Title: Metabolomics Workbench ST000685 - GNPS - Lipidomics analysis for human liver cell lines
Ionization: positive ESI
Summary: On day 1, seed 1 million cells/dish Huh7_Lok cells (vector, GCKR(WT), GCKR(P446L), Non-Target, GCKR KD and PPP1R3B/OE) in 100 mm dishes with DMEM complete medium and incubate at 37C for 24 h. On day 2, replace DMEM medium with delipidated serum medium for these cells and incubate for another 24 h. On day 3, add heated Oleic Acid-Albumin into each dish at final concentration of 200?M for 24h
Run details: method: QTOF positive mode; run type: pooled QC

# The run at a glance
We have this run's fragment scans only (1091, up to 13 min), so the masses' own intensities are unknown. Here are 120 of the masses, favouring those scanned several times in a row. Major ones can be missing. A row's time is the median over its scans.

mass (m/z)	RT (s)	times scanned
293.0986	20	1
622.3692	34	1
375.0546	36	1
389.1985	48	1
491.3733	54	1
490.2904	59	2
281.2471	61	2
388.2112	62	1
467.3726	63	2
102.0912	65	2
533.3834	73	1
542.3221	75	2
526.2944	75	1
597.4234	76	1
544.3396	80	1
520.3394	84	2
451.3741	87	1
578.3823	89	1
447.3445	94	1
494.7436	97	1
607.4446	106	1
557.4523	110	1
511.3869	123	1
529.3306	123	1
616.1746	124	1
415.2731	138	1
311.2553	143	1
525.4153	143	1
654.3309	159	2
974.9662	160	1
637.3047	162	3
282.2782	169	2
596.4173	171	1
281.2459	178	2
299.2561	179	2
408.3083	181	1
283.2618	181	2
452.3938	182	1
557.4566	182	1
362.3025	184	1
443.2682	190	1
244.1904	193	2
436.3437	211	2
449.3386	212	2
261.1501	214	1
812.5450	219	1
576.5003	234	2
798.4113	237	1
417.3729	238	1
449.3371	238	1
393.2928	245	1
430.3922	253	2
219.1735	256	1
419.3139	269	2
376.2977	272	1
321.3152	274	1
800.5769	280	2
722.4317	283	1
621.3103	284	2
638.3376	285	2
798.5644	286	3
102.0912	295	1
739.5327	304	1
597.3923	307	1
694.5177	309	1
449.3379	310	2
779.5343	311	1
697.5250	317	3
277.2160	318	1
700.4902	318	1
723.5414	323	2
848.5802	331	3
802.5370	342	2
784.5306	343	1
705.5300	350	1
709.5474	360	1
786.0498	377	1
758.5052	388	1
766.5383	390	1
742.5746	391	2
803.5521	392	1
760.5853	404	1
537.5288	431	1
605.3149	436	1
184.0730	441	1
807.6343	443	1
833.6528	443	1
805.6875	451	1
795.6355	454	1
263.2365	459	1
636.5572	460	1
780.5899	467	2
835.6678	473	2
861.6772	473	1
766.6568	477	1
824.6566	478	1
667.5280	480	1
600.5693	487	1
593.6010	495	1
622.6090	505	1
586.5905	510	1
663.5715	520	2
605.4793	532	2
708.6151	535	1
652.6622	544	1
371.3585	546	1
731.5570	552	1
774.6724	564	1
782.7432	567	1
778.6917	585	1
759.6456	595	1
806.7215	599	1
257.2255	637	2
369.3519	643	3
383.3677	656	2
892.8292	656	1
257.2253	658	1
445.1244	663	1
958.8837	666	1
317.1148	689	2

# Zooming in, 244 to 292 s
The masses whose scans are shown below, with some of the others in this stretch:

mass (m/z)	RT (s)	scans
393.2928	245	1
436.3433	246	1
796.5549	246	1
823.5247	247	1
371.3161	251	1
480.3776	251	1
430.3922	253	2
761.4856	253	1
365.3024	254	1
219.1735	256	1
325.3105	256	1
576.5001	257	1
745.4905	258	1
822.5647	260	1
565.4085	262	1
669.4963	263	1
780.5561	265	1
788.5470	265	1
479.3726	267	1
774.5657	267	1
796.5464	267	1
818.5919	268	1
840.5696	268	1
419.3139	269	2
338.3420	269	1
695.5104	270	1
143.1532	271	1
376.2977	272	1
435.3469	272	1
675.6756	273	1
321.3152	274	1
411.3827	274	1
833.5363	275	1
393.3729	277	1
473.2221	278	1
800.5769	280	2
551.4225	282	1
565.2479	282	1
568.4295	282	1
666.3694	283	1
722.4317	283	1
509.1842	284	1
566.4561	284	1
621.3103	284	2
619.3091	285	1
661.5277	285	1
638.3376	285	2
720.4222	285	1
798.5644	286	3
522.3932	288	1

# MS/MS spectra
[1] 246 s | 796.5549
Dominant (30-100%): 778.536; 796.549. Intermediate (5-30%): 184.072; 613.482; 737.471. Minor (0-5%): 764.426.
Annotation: Tentative composition C44H79NO9P+. Estimated probability 0.58.
Peak formulas, by exact mass: 184.072 = C5H15NO4P+; 737.471 = C41H70O9P+; 778.536 = C44H77NO8P+; 796.549 = precursor

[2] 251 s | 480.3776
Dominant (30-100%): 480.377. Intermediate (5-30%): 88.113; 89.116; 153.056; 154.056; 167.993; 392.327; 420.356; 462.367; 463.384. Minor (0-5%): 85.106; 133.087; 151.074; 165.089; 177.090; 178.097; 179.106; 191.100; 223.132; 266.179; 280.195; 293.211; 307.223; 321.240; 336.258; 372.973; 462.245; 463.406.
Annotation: Mass differences fit H2O to 462.367, C2H4O2 to 420.356.

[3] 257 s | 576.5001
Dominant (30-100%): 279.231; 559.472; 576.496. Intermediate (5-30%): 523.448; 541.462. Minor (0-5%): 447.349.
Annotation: C36H66NO4+; most likely C36H62O4 as [M+NH4]+. No structure assigned. Estimated probability 0.96.
Peak formulas, by exact mass: 279.231 = C18H31O2+; 447.349 = C28H47O4+; 523.448 = C36H59O2+; 541.462 = C36H61O3+; 559.472 = C36H63O4+; 576.496 = precursor

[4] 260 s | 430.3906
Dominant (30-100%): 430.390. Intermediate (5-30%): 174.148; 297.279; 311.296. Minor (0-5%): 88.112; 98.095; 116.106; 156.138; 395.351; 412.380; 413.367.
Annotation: The ion is C25H52NO4+. Estimated probability 1.00.
Peak formulas, by exact mass: 88.112 = C5H14N+; 98.095 = C6H12N+; 116.106 = C6H14NO+; 156.138 = C9H18NO+; 174.148 = C9H20NO2+; 297.279 = C19H37O2+; 311.296 = C20H39O2+; 395.351 = C25H47O3+; 412.380 = C25H50NO3+; 430.390 = precursor

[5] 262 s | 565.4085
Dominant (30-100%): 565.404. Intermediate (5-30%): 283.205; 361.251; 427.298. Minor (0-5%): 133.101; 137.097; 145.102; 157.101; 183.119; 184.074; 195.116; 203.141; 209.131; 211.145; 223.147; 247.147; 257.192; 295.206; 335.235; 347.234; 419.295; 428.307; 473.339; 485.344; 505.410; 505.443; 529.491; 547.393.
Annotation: The ion is C40H53O2+. Estimated probability 0.96.
Peak formulas, by exact mass: 133.101 = C10H13+; 137.097 = C9H13O+; 145.102 = C11H13+; 157.101 = C12H13+; 195.116 = C15H15+; 209.131 = C16H17+; 223.147 = C17H19+; 247.147 = C19H19+; 283.205 = C20H27O+; 295.206 = C21H27O+; 335.235 = C24H31O+; 347.234 = C25H31O+; 361.251 = C26H33O+; 419.295 = C29H39O2+; 427.298 = C31H39O+; 428.307 = C31H40O+•; 473.339 = C33H45O2+; 485.344 = C34H45O2+; 547.393 = C40H51O+; 565.404 = precursor

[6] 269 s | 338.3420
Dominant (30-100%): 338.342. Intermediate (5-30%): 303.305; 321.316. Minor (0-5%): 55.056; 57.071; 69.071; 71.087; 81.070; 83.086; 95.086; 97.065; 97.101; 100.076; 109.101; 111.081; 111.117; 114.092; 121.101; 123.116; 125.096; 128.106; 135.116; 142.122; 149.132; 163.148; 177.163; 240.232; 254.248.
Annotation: The ion is C22H44NO+. Estimated probability 0.99.
Peak formulas, by exact mass: 81.070 = C6H9+; 83.086 = C6H11+; 95.086 = C7H11+; 97.065 = C6H9O+; 97.101 = C7H13+; 100.076 = C5H10NO+; 109.101 = C8H13+; 111.081 = C7H11O+; 111.117 = C8H15+; 114.092 = C6H12NO+; 121.101 = C9H13+; 123.116 = C9H15+; 125.096 = C8H13O+; 128.106 = C7H14NO+; 135.116 = C10H15+; 142.122 = C8H16NO+; 149.132 = C11H17+; 163.148 = C12H19+; 177.163 = C13H21+; 240.232 = C15H30NO+; 254.248 = C16H32NO+; 303.305 = C22H39+; 321.316 = C22H41O+; 338.342 = precursor

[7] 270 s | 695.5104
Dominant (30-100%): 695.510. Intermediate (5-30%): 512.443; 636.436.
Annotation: C37H73N2NaO6P+; most likely C37H73N2O6P as [M+Na]+. No structure assigned. Estimated probability 0.99.
Peak formulas, by exact mass: 636.436 = C34H64NNaO6P+; 695.510 = precursor

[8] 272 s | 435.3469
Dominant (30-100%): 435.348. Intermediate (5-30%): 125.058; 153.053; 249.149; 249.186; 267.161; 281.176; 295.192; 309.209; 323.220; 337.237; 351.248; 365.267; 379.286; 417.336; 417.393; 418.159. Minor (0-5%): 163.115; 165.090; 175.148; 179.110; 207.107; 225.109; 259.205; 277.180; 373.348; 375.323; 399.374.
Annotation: C27H47O4+; most likely C27H46O4 as [M+H]+. No structure assigned. Estimated probability 0.82.
Peak formulas, by exact mass: 153.053 = C8H9O3+; 165.090 = C10H13O2+; 175.148 = C13H19+; 249.149 = C15H21O3+; 249.186 = C16H25O2+; 259.205 = C18H27O+; 277.180 = C17H25O3+; 281.176 = C16H25O4+; 295.192 = C17H27O4+; 323.220 = C19H31O4+; 337.237 = C20H33O4+; 365.267 = C22H37O4+; 373.348 = C26H45O+; 375.323 = C25H43O2+; 379.286 = C23H39O4+; 417.336 = C27H45O3+; 435.348 = precursor

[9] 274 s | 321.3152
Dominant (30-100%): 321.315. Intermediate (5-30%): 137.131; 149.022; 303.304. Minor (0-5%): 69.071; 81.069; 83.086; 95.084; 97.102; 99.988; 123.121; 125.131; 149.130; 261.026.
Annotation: The ion is C22H41O+. Estimated probability 0.93.
Peak formulas, by exact mass: 69.071 = C5H9+; 81.069 = C6H9+; 83.086 = C6H11+; 95.084 = C7H11+; 97.102 = C7H13+; 137.131 = C10H17+; 303.304 = C22H39+; 321.315 = precursor

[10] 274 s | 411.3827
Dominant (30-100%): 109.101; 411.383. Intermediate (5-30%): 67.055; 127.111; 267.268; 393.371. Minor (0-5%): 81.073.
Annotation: The ion is C26H51O3+. Estimated probability 1.00. Likely class: Fatty Acyls.
Peak formulas, by exact mass: 67.055 = C5H7+; 109.101 = C8H13+; 127.111 = C8H15O+; 267.268 = C18H35O+; 393.371 = C26H49O2+; 411.383 = precursor

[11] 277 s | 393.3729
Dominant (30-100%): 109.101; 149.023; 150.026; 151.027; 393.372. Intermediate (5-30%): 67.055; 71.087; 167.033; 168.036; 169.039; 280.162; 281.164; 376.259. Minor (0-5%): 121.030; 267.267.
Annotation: The ion is C26H49O2+. Another ion of the same compound would help confirm this.

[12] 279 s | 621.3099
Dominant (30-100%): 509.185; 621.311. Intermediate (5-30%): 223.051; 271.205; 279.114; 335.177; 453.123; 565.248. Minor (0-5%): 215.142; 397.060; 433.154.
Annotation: C33H51O7P2+; most likely C33H50O7P2 as [M+H]+. No structure assigned. Estimated probability 0.95. Likely class: Benzene and substituted derivatives.
Peak formulas, by exact mass: 215.142 = C15H19O+; 223.051 = C11H12O3P+; 271.205 = C19H27O+; 279.114 = C15H20O3P+; 397.060 = C17H19O7P2+; 433.154 = C19H31O7P2+; 453.123 = C21H27O7P2+; 509.185 = C25H35O7P2+; 565.248 = C29H43O7P2+; 621.311 = precursor

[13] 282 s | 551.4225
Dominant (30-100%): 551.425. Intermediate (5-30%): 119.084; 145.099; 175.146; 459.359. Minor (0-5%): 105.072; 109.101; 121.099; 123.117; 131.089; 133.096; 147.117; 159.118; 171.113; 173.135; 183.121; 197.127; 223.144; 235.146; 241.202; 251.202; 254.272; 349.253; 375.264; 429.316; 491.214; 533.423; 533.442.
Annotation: Tentative composition C40H55O+.

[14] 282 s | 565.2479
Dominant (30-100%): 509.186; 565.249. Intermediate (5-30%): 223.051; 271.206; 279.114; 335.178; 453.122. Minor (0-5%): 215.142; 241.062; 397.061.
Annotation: Tentative composition C29H43O7P2+. Estimated probability 0.58.
Peak formulas, by exact mass: 215.142 = C15H19O+; 223.051 = C11H12O3P+; 241.062 = C11H14O4P+; 271.206 = C19H27O+; 397.061 = C17H19O7P2+; 453.122 = C21H27O7P2+; 509.186 = C25H35O7P2+; 565.249 = precursor

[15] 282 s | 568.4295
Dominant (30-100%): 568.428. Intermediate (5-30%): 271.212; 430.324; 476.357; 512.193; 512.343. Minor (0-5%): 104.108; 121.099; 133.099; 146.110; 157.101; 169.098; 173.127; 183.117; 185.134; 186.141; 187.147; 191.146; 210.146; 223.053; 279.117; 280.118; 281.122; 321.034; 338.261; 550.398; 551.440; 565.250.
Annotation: By mass alone: 157.101 C12H13+, 104.108 C5H14NO+. Often a marker: 104.108 (choline); isomers are possible.

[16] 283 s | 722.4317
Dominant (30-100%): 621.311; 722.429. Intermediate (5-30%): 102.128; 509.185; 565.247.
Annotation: By mass alone: 102.128 C6H16N+. Tentative formulas, best first: C35H64NO14+ 0.26.

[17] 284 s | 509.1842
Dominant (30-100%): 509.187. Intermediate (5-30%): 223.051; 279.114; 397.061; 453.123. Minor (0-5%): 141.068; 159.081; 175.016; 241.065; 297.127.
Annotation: Reads as metal adduct ion. Estimated probability 0.66.

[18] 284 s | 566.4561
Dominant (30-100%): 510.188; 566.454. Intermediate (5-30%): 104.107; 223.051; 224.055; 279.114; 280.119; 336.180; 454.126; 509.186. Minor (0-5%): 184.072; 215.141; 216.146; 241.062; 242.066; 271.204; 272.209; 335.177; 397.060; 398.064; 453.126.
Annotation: Tentative composition C30H65NO6P+.

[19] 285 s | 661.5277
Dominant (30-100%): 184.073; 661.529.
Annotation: C36H74N2O6P+; most likely C36H73N2O6P as [M+H]+. No structure assigned. Estimated probability 0.99. Likely class: Sphingolipids.
Peak formulas, by exact mass: 184.073 = C5H15NO4P+; 661.529 = precursor

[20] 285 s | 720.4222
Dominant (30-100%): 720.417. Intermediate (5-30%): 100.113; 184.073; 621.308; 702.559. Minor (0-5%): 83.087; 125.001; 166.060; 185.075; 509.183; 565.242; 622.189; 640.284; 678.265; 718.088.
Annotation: By mass alone: 100.113 C6H14N+, 83.087 C6H11+.

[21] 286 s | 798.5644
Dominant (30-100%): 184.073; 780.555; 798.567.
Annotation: C44H81NO9P+; most likely C44H80NO9P as [M+H]+. No structure assigned. Estimated probability 0.89.
Peak formulas, by exact mass: 184.073 = C5H15NO4P+; 780.555 = C44H79NO8P+; 798.567 = precursor

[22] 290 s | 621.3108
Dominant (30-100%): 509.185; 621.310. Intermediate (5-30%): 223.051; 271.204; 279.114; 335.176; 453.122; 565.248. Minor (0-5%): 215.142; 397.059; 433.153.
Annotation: C33H51O7P2+; most likely C33H50O7P2 as [M+H]+. No structure assigned. Estimated probability 0.95. Likely class: Benzene and substituted derivatives.
Peak formulas, by exact mass: 215.142 = C15H19O+; 271.204 = C19H27O+; 279.114 = C15H20O3P+; 397.059 = C17H19O7P2+; 433.153 = C19H31O7P2+; 453.122 = C21H27O7P2+; 509.185 = C25H35O7P2+; 565.248 = C29H43O7P2+; 621.310 = precursor

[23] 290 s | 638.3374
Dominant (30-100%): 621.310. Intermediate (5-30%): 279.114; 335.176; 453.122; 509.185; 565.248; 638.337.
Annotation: Comes out with scan 12, and the two masses fit one molecule, C33H50O7P2, as [M+H]+ there and [M+NH4]+ here. So this ion is probably C33H54NO7P2+.
Candidates for C33H50O7P2 [M+NH4]+, with the chance of each: CC(C)(C)c1ccc(OP2OCC3(CO2)COP(=O)(Oc2ccc(C(C)(C)C)cc2C(C)(C)C)OC3)c(C(C)(C)C)c1: 39%; something else: 61%
Peak formulas, by exact mass: 279.114 = C15H20O3P+; 453.122 = C21H27O7P2+; 509.185 = C25H35O7P2+; 565.248 = C29H43O7P2+; 621.310 = C33H51O7P2+; 638.337 = precursor

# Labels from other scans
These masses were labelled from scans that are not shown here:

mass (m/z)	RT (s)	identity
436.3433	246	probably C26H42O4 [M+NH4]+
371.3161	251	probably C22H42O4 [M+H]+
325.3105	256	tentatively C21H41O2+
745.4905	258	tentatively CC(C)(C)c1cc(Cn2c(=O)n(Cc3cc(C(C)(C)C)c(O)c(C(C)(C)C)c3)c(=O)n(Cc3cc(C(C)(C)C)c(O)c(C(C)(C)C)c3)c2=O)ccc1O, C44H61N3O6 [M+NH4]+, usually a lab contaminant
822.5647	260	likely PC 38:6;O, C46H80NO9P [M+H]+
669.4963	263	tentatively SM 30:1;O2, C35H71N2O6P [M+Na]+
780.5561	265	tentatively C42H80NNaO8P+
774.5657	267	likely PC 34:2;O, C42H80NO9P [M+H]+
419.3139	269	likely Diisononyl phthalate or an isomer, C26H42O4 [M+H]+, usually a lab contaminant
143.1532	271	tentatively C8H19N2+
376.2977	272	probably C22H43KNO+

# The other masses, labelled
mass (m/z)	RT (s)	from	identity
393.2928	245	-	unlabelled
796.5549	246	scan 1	tentatively C44H79NO9P+
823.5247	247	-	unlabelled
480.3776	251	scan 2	unlabelled
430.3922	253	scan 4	C25H52NO4+
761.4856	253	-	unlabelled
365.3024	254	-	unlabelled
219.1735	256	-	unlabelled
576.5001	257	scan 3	probably C36H62O4 [M+NH4]+
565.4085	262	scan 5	C40H53O2+
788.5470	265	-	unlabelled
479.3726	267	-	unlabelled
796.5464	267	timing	probably [M+Na]+ of the molecule that gives 774.5657 (likely PC 34:2;O)
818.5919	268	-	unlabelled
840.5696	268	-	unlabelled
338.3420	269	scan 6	C22H44NO+
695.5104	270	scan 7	probably C37H73N2O6P [M+Na]+
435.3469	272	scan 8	probably C27H46O4 [M+H]+
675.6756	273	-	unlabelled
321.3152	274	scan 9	C22H41O+
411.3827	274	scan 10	C26H51O3+
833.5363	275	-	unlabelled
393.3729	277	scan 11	probably C26H49O2+
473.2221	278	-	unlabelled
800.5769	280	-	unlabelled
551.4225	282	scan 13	tentatively C40H55O+
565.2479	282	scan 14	tentatively C29H43O7P2+
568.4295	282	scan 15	unlabelled
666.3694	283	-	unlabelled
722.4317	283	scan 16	unlabelled
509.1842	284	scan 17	probably a metal adduct ion
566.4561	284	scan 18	tentatively C30H65NO6P+
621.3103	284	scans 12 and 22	probably C33H50O7P2 [M+H]+
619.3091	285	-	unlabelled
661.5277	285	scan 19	probably C36H73N2O6P [M+H]+
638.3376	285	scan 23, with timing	probably [M+NH4]+ of the molecule that gives 621.3103 (C33H50O7P2)
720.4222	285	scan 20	unlabelled
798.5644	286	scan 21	probably C44H80NO9P [M+H]+
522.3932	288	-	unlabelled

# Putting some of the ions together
- At 267 s, 2 masses probably come from one molecule, likely PC 34:2;O (C42H80NO9P): 774.5657 [M+H]+ and 796.5464 [M+Na]+.
- At 284 s, 2 masses probably come from one molecule, C33H50O7P2: 621.3103 [M+H]+ and 638.3376 [M+NH4]+.